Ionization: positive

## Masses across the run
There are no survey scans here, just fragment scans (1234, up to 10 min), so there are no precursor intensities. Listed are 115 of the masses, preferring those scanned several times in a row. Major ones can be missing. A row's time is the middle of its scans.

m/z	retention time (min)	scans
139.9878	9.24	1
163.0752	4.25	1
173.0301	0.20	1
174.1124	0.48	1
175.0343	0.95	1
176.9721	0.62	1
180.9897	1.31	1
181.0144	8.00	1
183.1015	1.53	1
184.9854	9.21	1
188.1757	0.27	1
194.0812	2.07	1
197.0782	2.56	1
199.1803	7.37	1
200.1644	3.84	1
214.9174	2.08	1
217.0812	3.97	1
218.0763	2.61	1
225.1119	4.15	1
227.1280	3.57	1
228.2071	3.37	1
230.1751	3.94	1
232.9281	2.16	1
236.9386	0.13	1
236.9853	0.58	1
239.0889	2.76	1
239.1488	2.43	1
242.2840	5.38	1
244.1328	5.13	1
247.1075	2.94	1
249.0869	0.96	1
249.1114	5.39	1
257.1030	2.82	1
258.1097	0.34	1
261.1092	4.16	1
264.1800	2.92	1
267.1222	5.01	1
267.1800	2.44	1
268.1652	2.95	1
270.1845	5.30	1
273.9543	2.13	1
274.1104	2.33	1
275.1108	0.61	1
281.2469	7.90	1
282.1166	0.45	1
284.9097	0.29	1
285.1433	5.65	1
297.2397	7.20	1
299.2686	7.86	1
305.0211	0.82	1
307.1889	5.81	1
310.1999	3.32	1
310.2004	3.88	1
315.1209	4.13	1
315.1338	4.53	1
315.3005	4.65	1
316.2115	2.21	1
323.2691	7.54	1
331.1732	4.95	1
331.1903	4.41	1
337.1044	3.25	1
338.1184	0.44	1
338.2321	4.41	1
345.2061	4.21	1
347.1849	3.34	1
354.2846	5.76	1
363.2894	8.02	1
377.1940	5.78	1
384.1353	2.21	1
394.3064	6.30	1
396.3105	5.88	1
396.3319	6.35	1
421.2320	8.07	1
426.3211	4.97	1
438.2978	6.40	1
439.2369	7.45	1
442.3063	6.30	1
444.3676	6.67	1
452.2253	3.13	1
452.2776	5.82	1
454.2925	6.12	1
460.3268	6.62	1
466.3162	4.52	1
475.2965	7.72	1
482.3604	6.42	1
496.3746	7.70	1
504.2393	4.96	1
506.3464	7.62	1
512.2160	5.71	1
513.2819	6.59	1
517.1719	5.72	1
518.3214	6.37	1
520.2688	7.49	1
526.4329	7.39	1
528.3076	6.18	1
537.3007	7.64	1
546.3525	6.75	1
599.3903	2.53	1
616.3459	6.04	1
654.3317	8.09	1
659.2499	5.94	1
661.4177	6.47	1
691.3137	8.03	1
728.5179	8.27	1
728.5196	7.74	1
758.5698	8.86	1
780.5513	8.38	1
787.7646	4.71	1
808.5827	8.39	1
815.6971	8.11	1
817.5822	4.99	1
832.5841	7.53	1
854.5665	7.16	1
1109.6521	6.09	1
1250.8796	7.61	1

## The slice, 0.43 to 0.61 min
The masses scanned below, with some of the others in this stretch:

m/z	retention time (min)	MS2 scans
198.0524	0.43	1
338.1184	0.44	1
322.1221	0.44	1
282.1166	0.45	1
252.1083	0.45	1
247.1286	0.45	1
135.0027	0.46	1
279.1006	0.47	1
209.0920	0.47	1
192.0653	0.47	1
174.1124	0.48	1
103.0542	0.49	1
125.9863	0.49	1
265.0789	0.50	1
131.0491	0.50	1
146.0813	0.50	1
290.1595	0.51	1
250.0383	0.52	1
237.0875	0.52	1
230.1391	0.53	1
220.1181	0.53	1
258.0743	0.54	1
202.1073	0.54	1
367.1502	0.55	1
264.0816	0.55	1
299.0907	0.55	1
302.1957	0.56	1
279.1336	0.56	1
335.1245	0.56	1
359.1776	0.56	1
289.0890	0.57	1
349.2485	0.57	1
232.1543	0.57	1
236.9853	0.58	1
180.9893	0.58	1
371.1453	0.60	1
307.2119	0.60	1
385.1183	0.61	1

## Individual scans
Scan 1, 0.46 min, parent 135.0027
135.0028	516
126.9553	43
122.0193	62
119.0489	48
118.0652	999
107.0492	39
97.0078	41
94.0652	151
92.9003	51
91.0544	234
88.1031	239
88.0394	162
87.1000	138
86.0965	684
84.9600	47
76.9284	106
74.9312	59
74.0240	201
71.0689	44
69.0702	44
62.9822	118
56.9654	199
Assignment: Not annotated.

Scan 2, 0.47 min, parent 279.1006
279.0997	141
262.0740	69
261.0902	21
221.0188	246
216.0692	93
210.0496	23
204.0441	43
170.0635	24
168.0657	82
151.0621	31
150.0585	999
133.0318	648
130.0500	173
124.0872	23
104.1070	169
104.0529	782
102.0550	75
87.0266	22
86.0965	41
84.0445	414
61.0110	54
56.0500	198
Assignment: Putatively gamma-Glutamylmethionine (C10H18N2O5S, [M+H]+): CSCCC(N=C(O)CCC(N)C(=O)O)C(=O)O. Compound class: Organic acids and derivatives / Carboxylic acids and derivatives.
Fragment ions:
m/z 56.0500 C3H6N+
m/z 61.0110 C2H5S+
m/z 84.0445 C4H6NO+
m/z 87.0266 C4H7S+
m/z 102.0550 C4H8NO2+
m/z 104.0529 C4H10NS+
m/z 130.0500 C5H8NO3+
m/z 133.0318 C5H9O2S+
m/z 150.0585 C5H12NO2S+
m/z 168.0657 C8H10NO3+
m/z 170.0635 C8H12NOS+
m/z 216.0692 C9H14NO3S+ (loss of CH5NO2)
m/z 261.0902 C10H17N2O4S+ (loss of H2O)
m/z 262.0740 C10H16NO5S+ (loss of NH3)
m/z 279.0997 C10H19N2O5S+ (precursor)

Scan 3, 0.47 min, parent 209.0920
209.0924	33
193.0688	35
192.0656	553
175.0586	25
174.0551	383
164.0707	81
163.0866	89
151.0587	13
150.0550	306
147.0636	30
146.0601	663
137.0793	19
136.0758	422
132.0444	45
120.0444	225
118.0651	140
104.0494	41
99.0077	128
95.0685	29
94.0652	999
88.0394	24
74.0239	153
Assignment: Level 2: Kynurenine | C10H12N2O3 | [M+H]+ | Nc1ccccc1C(=O)CC(N)C(=O)O Stereochemistry is not determined. (Organic oxygen compounds > Organooxygen compounds).
Fragment ions:
m/z 74.0239 C2H4NO2+
m/z 88.0394 C3H6NO2+
m/z 94.0652 C6H8N+
m/z 99.0077 C4H3O3+
m/z 104.0494 C7H6N+
m/z 118.0651 C8H8N+ (loss of C2H5NO3)
m/z 120.0444 C7H6NO+ (loss of C3H7NO2)
m/z 132.0444 C8H6NO+ (loss of C2H7NO2)
m/z 136.0758 C8H10NO+ (loss of C2H3NO2)
m/z 146.0601 C9H8NO+ (loss of CH5NO2)
m/z 150.0550 C8H8NO2+ (loss of C2H5NO)
m/z 163.0866 C9H11N2O+ (loss of CH2O2)
m/z 164.0707 C9H10NO2+ (loss of CH3NO)
m/z 174.0551 C10H8NO2+ (loss of H2O + NH3)
m/z 192.0656 C10H10NO3+ (loss of NH3)
m/z 209.0924 C10H13N2O3+ (precursor)

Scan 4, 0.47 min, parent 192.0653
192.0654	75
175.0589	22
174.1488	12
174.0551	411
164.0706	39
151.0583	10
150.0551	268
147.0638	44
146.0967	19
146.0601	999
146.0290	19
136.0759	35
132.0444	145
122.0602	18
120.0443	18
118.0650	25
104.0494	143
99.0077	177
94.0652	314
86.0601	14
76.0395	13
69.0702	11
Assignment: Appears at about the same time as scan 3, and the two masses fit one molecule, C10H12N2O3, as [M+H]+ there and [M+H-NH3]+ here. That would make the ion C10H10NO3+.
Fragment ions:
m/z 94.0652 C6H8N+ (loss of C4H2O3)
m/z 99.0077 C4H3O3+ (loss of C6H7N)
m/z 104.0494 C7H6N+ (loss of C3H4O3)
m/z 132.0444 C8H6NO+ (loss of C2H4O2)
m/z 146.0601 C9H8NO+ (loss of CH2O2)
m/z 150.0551 C8H8NO2+ (loss of C2H2O)
m/z 174.0551 C10H8NO2+ (loss of H2O)
m/z 192.0654 C10H10NO3+ (precursor)

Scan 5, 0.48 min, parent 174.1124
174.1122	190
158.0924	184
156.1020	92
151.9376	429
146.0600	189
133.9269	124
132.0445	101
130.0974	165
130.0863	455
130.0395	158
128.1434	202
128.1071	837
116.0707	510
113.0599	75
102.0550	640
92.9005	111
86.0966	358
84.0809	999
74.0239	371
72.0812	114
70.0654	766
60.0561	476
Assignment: Likely formula C8H15NO3 ([M+H]+, ion C8H16NO3+). (p = 0.77). Likely class: Carboxylic acids and derivatives.
Fragment ions:
m/z 70.0654 C4H8N+
m/z 72.0812 C4H10N+
m/z 74.0239 C2H4NO2+
m/z 84.0809 C5H10N+ (loss of C3H6O3)
m/z 86.0966 C5H12N+ (loss of C3H4O3)
m/z 102.0550 C4H8NO2+ (loss of C4H8O)
m/z 113.0599 C6H9O2+ (loss of C2H7NO)
m/z 116.0707 C5H10NO2+ (loss of C3H6O)
m/z 128.1071 C7H14NO+ (loss of CH2O2)
m/z 130.0863 C6H12NO2+ (loss of C2H4O)
m/z 156.1020 C8H14NO2+ (loss of H2O)
m/z 174.1122 C8H16NO3+ (precursor)

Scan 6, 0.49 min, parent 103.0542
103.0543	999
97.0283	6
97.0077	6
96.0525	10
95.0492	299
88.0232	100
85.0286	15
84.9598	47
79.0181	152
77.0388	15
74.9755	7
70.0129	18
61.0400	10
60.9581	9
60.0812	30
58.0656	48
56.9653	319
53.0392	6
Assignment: Best ion formula, uncertain: C8H7+. Possibly formed in the source.

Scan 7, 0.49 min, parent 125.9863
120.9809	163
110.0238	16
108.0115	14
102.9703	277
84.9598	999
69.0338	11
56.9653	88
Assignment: Probably not a sample metabolite as such: calcium adduct ion, CaC3H4NO2+. (p = 0.65)

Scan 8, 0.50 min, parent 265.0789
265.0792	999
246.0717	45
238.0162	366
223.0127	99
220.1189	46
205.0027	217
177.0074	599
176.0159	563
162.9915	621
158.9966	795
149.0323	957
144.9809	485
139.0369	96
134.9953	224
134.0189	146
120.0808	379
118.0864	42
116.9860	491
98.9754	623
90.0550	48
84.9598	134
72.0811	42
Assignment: [M+Na]+ of C10H14N2O5, probably Thymidine, Cc1cn(C2CC(O)C(CO)O2)c(=O)[nH]c1=O.

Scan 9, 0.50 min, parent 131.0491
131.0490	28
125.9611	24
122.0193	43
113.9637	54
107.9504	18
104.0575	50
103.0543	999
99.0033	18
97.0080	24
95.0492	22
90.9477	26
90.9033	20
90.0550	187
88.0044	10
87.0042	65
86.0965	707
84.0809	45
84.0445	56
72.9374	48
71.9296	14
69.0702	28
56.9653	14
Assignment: Mass differences fit CO to 103.0543. Low-mass fragments fit 103.0543 C8H7+.

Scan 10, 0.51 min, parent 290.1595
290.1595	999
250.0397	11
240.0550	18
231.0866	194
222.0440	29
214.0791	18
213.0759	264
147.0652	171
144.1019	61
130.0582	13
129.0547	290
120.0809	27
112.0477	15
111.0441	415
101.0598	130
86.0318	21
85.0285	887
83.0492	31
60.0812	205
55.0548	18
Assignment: [M+H]+ of CAR 6:1;O2, C13H23NO6; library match, given at the level the spectrum supports. Only the carbons, unsaturation and extra oxygens of the chain are known. Compound class: acylcarnitine.
Fragment ions:
m/z 55.0548 C4H7+
m/z 60.0812 C3H10N+
m/z 83.0492 C5H7O+
m/z 85.0285 C4H5O2+
m/z 101.0598 C5H9O2+
m/z 111.0441 C6H7O2+
m/z 129.0547 C6H9O3+
m/z 144.1019 C7H14NO2+
m/z 213.0759 C10H13O5+
m/z 231.0866 C10H15O6+ (loss of C3H9N)
m/z 290.1595 C13H24NO6+ (precursor)

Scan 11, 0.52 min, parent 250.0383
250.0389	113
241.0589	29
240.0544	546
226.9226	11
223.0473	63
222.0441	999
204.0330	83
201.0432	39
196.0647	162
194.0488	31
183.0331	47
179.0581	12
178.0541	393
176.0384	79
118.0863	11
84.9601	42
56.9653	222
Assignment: Probably not a sample metabolite as such: calcium adduct ion, CaC10H12NO4+. (p = 0.94)

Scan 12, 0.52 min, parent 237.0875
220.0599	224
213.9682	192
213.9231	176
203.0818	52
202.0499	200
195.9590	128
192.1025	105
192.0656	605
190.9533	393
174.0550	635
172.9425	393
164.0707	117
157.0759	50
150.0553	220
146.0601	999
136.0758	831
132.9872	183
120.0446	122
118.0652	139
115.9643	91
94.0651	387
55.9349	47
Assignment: Tentative: Formylkynurenine (C11H12N2O4, [M+H]+), NC(CC(=O)c1ccccc1NC=O)C(=O)O, or a close isomer. Belongs to Organic oxygen compounds > Organooxygen compounds.
Fragment ions:
m/z 94.0651 C6H8N+
m/z 118.0652 C8H8N+
m/z 120.0446 C7H6NO+
m/z 136.0758 C8H10NO+
m/z 146.0601 C9H8NO+ (loss of C2H5NO3)
m/z 150.0553 C8H8NO2+ (loss of C3H5NO2)
m/z 164.0707 C9H10NO2+ (loss of C2H3NO2)
m/z 174.0550 C10H8NO2+ (loss of CH5NO2)
m/z 192.0656 C10H10NO3+ (loss of CH3NO)
m/z 202.0499 C11H8NO3+ (loss of H2O + NH3)
m/z 220.0599 C11H10NO4+ (loss of NH3)

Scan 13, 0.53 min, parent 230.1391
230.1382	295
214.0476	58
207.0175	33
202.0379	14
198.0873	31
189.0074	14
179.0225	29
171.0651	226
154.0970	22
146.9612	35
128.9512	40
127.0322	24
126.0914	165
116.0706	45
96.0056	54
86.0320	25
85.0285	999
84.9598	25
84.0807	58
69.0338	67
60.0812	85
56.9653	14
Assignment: Fragments are those of a acylcarnitine. Mass fits CAR 4:1, C11H19NO4, as [M+H]+.
Fragment ions:
m/z 60.0812 C3H10N+
m/z 69.0338 C4H5O+
m/z 84.0807 C5H10N+
m/z 85.0285 C4H5O2+
m/z 116.0706 C5H10NO2+
m/z 126.0914 C7H12NO+
m/z 171.0651 C8H11O4+ (loss of C3H9N)
m/z 230.1382 C11H20NO4+ (precursor)

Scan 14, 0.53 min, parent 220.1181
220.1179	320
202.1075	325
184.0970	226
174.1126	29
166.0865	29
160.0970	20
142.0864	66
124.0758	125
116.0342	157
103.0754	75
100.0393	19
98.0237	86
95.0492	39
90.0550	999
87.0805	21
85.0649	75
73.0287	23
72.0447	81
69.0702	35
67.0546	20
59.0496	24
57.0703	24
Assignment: [M+H]+, C9H17NO5, CC(C)(CO)C(O)C(=O)NCCC(=O)O, pantothenic acid [level 2]. Belongs to Organic oxygen compounds / Organooxygen compounds.
Fragment ions:
m/z 57.0703 C4H9+
m/z 59.0496 C3H7O+
m/z 67.0546 C5H7+
m/z 69.0702 C5H9+
m/z 72.0447 C3H6NO+
m/z 73.0287 C3H5O2+
m/z 85.0649 C5H9O+
m/z 87.0805 C5H11O+
m/z 90.0550 C3H8NO2+
m/z 95.0492 C6H7O+
m/z 98.0237 C4H4NO2+
m/z 100.0393 C4H6NO2+
m/z 103.0754 C5H11O2+
m/z 116.0342 C4H6NO3+
m/z 124.0758 C7H10NO+
m/z 142.0864 C7H12NO2+ (loss of C2H6O3)
m/z 160.0970 C7H14NO3+ (loss of C2H4O2)
m/z 166.0865 C9H12NO2+ (loss of 3 H2O)
m/z 174.1126 C8H16NO3+ (loss of CH2O2)
m/z 184.0970 C9H14NO3+ (loss of 2 H2O)
m/z 202.1075 C9H16NO4+ (loss of H2O)
m/z 220.1179 C9H18NO5+ (precursor)

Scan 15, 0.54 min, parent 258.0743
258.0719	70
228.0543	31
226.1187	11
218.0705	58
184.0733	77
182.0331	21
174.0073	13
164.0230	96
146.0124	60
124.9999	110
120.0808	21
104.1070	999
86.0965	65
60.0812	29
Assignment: Appears at about the same time as scan 14, and the two masses fit one molecule, C9H17NO5, as [M+H]+ there and [M+K]+ here. So this ion is probably C9H17KNO5+.
Fragment ions:
m/z 86.0965 C5H12N+
m/z 104.1070 C5H14NO+
m/z 124.9999 C4H6KO2+
m/z 258.0719 C9H17KNO5+ (precursor)

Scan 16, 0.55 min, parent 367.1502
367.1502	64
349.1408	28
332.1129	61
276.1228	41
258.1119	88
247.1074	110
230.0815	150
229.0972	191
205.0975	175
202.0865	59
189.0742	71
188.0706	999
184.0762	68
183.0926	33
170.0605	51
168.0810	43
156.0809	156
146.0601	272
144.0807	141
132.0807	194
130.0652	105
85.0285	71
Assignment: Tentatively Tryptophan 2-C-mannoside, NC(Cc1c(C2OC(CO)C(O)C(O)C2O)[nH]c2ccccc12)C(=O)O (C17H22N2O7, [M+H]+). (p = 0.52).
Fragment ions:
m/z 85.0285 C4H5O2+
m/z 130.0652 C9H8N+
m/z 132.0807 C9H10N+
m/z 144.0807 C10H10N+
m/z 146.0601 C9H8NO+
m/z 156.0809 C11H10N+
m/z 168.0810 C12H10N+
m/z 170.0605 C11H8NO+
m/z 184.0762 C12H10NO+
m/z 188.0706 C11H10NO2+
m/z 202.0865 C12H12NO2+
m/z 205.0975 C11H13N2O2+
m/z 229.0972 C13H13N2O2+
m/z 230.0815 C13H12NO3+
m/z 247.1074 C13H15N2O3+
m/z 258.1119 C15H16NO3+
m/z 276.1228 C15H18NO4+ (loss of C2H5NO3)
m/z 332.1129 C17H18NO6+ (loss of H2O + NH3)
m/z 367.1502 C17H23N2O7+ (precursor)
Possible structures for C17H22N2O7 [M+H]+ (probability):
Tryptophan 2-C-mannoside, NC(Cc1c(C2OC(CO)C(O)C(O)C2O)[nH]c2ccccc12)C(=O)O 52%
1-beta-D-Glucopyranosyl-L-tryptophan, NC(Cc1cn(C2OC(CO)C(O)C(O)C2O)c2ccccc12)C(=O)O 17%
other 31%

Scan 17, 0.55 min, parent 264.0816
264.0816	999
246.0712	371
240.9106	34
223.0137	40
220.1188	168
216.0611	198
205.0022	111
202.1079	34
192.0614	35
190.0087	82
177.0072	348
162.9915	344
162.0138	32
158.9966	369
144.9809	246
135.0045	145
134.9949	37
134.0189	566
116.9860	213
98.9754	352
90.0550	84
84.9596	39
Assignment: Appears at about the same time as scan 14, and together they fit one molecule, C9H17NO5, as [M+H]+ there and [M+2Na-H]+ here. From this scan alone: Mass differences fit H2O to 246.0712. Low-mass fragments fit 90.0550 C3H8NO2+.

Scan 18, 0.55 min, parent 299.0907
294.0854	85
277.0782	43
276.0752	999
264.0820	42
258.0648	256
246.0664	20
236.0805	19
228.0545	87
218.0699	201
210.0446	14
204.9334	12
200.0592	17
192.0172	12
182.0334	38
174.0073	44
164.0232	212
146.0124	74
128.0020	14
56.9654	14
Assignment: Likely metal adduct ion. (p = 0.68)

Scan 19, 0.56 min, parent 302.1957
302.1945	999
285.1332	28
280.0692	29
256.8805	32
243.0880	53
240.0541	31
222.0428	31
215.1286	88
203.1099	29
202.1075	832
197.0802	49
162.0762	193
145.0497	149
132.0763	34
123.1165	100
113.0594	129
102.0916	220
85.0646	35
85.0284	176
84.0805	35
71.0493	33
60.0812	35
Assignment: Tentatively CC1(C)CC(O)CC(C)(C)N1CCOC(=O)CCC(=O)O (C15H27NO5, [M+H]+). A better scan would help confirm this. (p = 0.67).
Fragment ions:
m/z 60.0812 C3H10N+
m/z 84.0805 C5H10N+
m/z 85.0284 C4H5O2+
m/z 85.0646 C5H9O+
m/z 102.0916 C5H12NO+
m/z 113.0594 C6H9O2+
m/z 123.1165 C9H15+
m/z 145.0497 C6H9O4+
m/z 162.0762 C6H12NO4+
m/z 202.1075 C9H16NO4+
m/z 215.1286 C11H19O4+ (loss of C4H9NO)
m/z 302.1945 C15H28NO5+ (precursor)
Possible structures for C15H27NO5 [M+H]+ (probability):
CC1(C)CC(O)CC(C)(C)N1CCOC(=O)CCC(=O)O 67%
other 33%

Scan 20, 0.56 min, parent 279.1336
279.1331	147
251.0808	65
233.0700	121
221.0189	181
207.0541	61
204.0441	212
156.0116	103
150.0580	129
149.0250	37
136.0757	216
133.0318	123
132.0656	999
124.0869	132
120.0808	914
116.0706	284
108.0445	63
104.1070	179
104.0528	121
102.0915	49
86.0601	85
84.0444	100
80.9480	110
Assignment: [M+H]+ of C14H18N2O4; a weak lead is NC(Cc1ccccc1)C(=O)N1CC(O)CC1C(=O)O or something close to it. (p = 0.60).
Fragment ions:
m/z 84.0444 C4H6NO+
m/z 86.0601 C4H8NO+
m/z 102.0915 C5H12NO+
m/z 104.1070 C5H14NO+
m/z 108.0445 C6H6NO+
m/z 116.0706 C5H10NO2+
m/z 120.0808 C8H10N+
m/z 132.0656 C5H10NO3+
m/z 136.0757 C8H10NO+
m/z 279.1331 C14H19N2O4+ (precursor)

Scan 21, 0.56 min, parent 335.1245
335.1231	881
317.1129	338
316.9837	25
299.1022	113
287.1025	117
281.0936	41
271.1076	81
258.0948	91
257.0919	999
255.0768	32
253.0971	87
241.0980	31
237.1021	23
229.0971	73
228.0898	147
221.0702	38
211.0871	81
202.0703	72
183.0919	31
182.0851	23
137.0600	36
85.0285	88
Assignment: Likely formula C16H18N2O6 ([M+H]+, ion C16H19N2O6+). (p = 0.94).
Fragment ions:
m/z 85.0285 C4H5O2+
m/z 202.0703 C8H12NO5+
m/z 211.0871 C13H11N2O+
m/z 228.0898 C13H12N2O2+•
m/z 229.0971 C13H13N2O2+
m/z 253.0971 C15H13N2O2+
m/z 257.0919 C14H13N2O3+ (loss of C2H6O3)
m/z 271.1076 C15H15N2O3+ (loss of CH2O2 + H2O)
m/z 287.1025 C15H15N2O4+ (loss of CH4O2)
m/z 299.1022 C16H15N2O4+ (loss of 2 H2O)
m/z 317.1129 C16H17N2O5+ (loss of H2O)
m/z 335.1231 C16H19N2O6+ (precursor)

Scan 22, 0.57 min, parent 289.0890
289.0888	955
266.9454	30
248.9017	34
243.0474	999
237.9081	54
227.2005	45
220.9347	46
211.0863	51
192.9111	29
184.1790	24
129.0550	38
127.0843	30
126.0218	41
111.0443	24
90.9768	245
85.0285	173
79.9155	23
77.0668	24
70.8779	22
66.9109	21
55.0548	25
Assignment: Best ion formula, uncertain: C10H18NaO8+. The call may need more than this one scan. (p = 0.69).
Fragment ions:
m/z 85.0285 C4H5O2+
m/z 243.0474 C8H12NaO7+ (loss of C2H6O)
m/z 289.0888 C10H18NaO8+ (precursor)

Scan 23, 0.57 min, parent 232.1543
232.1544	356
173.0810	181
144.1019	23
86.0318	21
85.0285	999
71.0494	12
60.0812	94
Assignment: CAR 4:0, C11H22NO4, [M]+ (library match). The spectrum gives chain length, not branching or attachment site.
Fragment ions:
m/z 60.0812 C3H10N+
m/z 71.0494 C4H7O+
m/z 85.0285 C4H5O2+
m/z 144.1019 C7H14NO2+ (loss of C4H8O2)
m/z 173.0810 C8H13O4+ (loss of C3H9N)
m/z 232.1544 C11H22NO4+ (precursor)

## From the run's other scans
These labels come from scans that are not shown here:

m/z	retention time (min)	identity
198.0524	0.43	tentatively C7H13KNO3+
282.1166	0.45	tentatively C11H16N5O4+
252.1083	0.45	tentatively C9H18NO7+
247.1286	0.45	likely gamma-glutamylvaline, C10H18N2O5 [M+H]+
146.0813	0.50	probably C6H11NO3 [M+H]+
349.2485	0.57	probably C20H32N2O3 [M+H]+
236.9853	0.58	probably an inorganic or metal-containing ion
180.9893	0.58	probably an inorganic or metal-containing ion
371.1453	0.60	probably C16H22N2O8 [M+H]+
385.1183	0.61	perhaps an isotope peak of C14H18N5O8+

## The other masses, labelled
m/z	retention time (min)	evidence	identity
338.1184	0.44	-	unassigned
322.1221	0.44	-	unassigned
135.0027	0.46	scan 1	unassigned
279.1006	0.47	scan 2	putatively gamma-Glutamylmethionine, C10H18N2O5S [M+H]+
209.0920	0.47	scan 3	putatively Kynurenine, C10H12N2O3 [M+H]+
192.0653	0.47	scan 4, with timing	probably [M+H-NH3]+ of the molecule that gives 209.0920 (putatively Kynurenine)
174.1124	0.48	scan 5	probably C8H15NO3 [M+H]+
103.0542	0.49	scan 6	tentatively C8H7+
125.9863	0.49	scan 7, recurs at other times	probably a calcium adduct ion (perhaps background, or a peak's tail)
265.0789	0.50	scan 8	likely Thymidine, C10H14N2O5 [M+Na]+
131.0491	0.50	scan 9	unassigned
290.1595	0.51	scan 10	putatively CAR 6:1;O2, C13H23NO6 [M+H]+
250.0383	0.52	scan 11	probably a calcium adduct ion
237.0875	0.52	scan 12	tentatively Formylkynurenine or an isomer, C11H12N2O4 [M+H]+
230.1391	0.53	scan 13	CAR 4:1, C11H19NO4 [M+H]+
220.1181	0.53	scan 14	putatively pantothenic acid, C9H17NO5 [M+H]+
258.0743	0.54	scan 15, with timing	probably [M+K]+ of the molecule that gives 220.1181 (putatively pantothenic acid)
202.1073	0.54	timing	probably [M+H-H2O]+ of the molecule that gives 220.1181 (putatively pantothenic acid)
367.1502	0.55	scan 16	tentatively Tryptophan 2-C-mannoside, C17H22N2O7 [M+H]+
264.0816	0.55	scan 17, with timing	probably [M+2Na-H]+ of the molecule that gives 220.1181 (putatively pantothenic acid)
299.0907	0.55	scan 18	probably a metal adduct ion
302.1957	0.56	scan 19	tentatively CC1(C)CC(O)CC(C)(C)N1CCOC(=O)CCC(=O)O, C15H27NO5 [M+H]+, usually a lab contaminant
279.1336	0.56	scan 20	tentatively NC(Cc1ccccc1)C(=O)N1CC(O)CC1C(=O)O or an isomer, C14H18N2O4 [M+H]+
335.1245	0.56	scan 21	probably C16H18N2O6 [M+H]+
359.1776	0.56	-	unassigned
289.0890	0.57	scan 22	tentatively C10H18NaO8+
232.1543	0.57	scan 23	putatively CAR 4:0, C11H22NO4 [M]+
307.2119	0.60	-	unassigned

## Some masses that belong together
- At 0.47 min, 2 masses probably come from one molecule, putatively Kynurenine (C10H12N2O3): 209.0920 [M+H]+ and 192.0653 [M+H-NH3]+.
- At 0.53 min, 4 masses probably come from one molecule, putatively pantothenic acid (C9H17NO5): 220.1181 [M+H]+, 258.0743 [M+K]+, 202.1073 [M+H-H2O]+ and 264.0816 [M+2Na-H]+.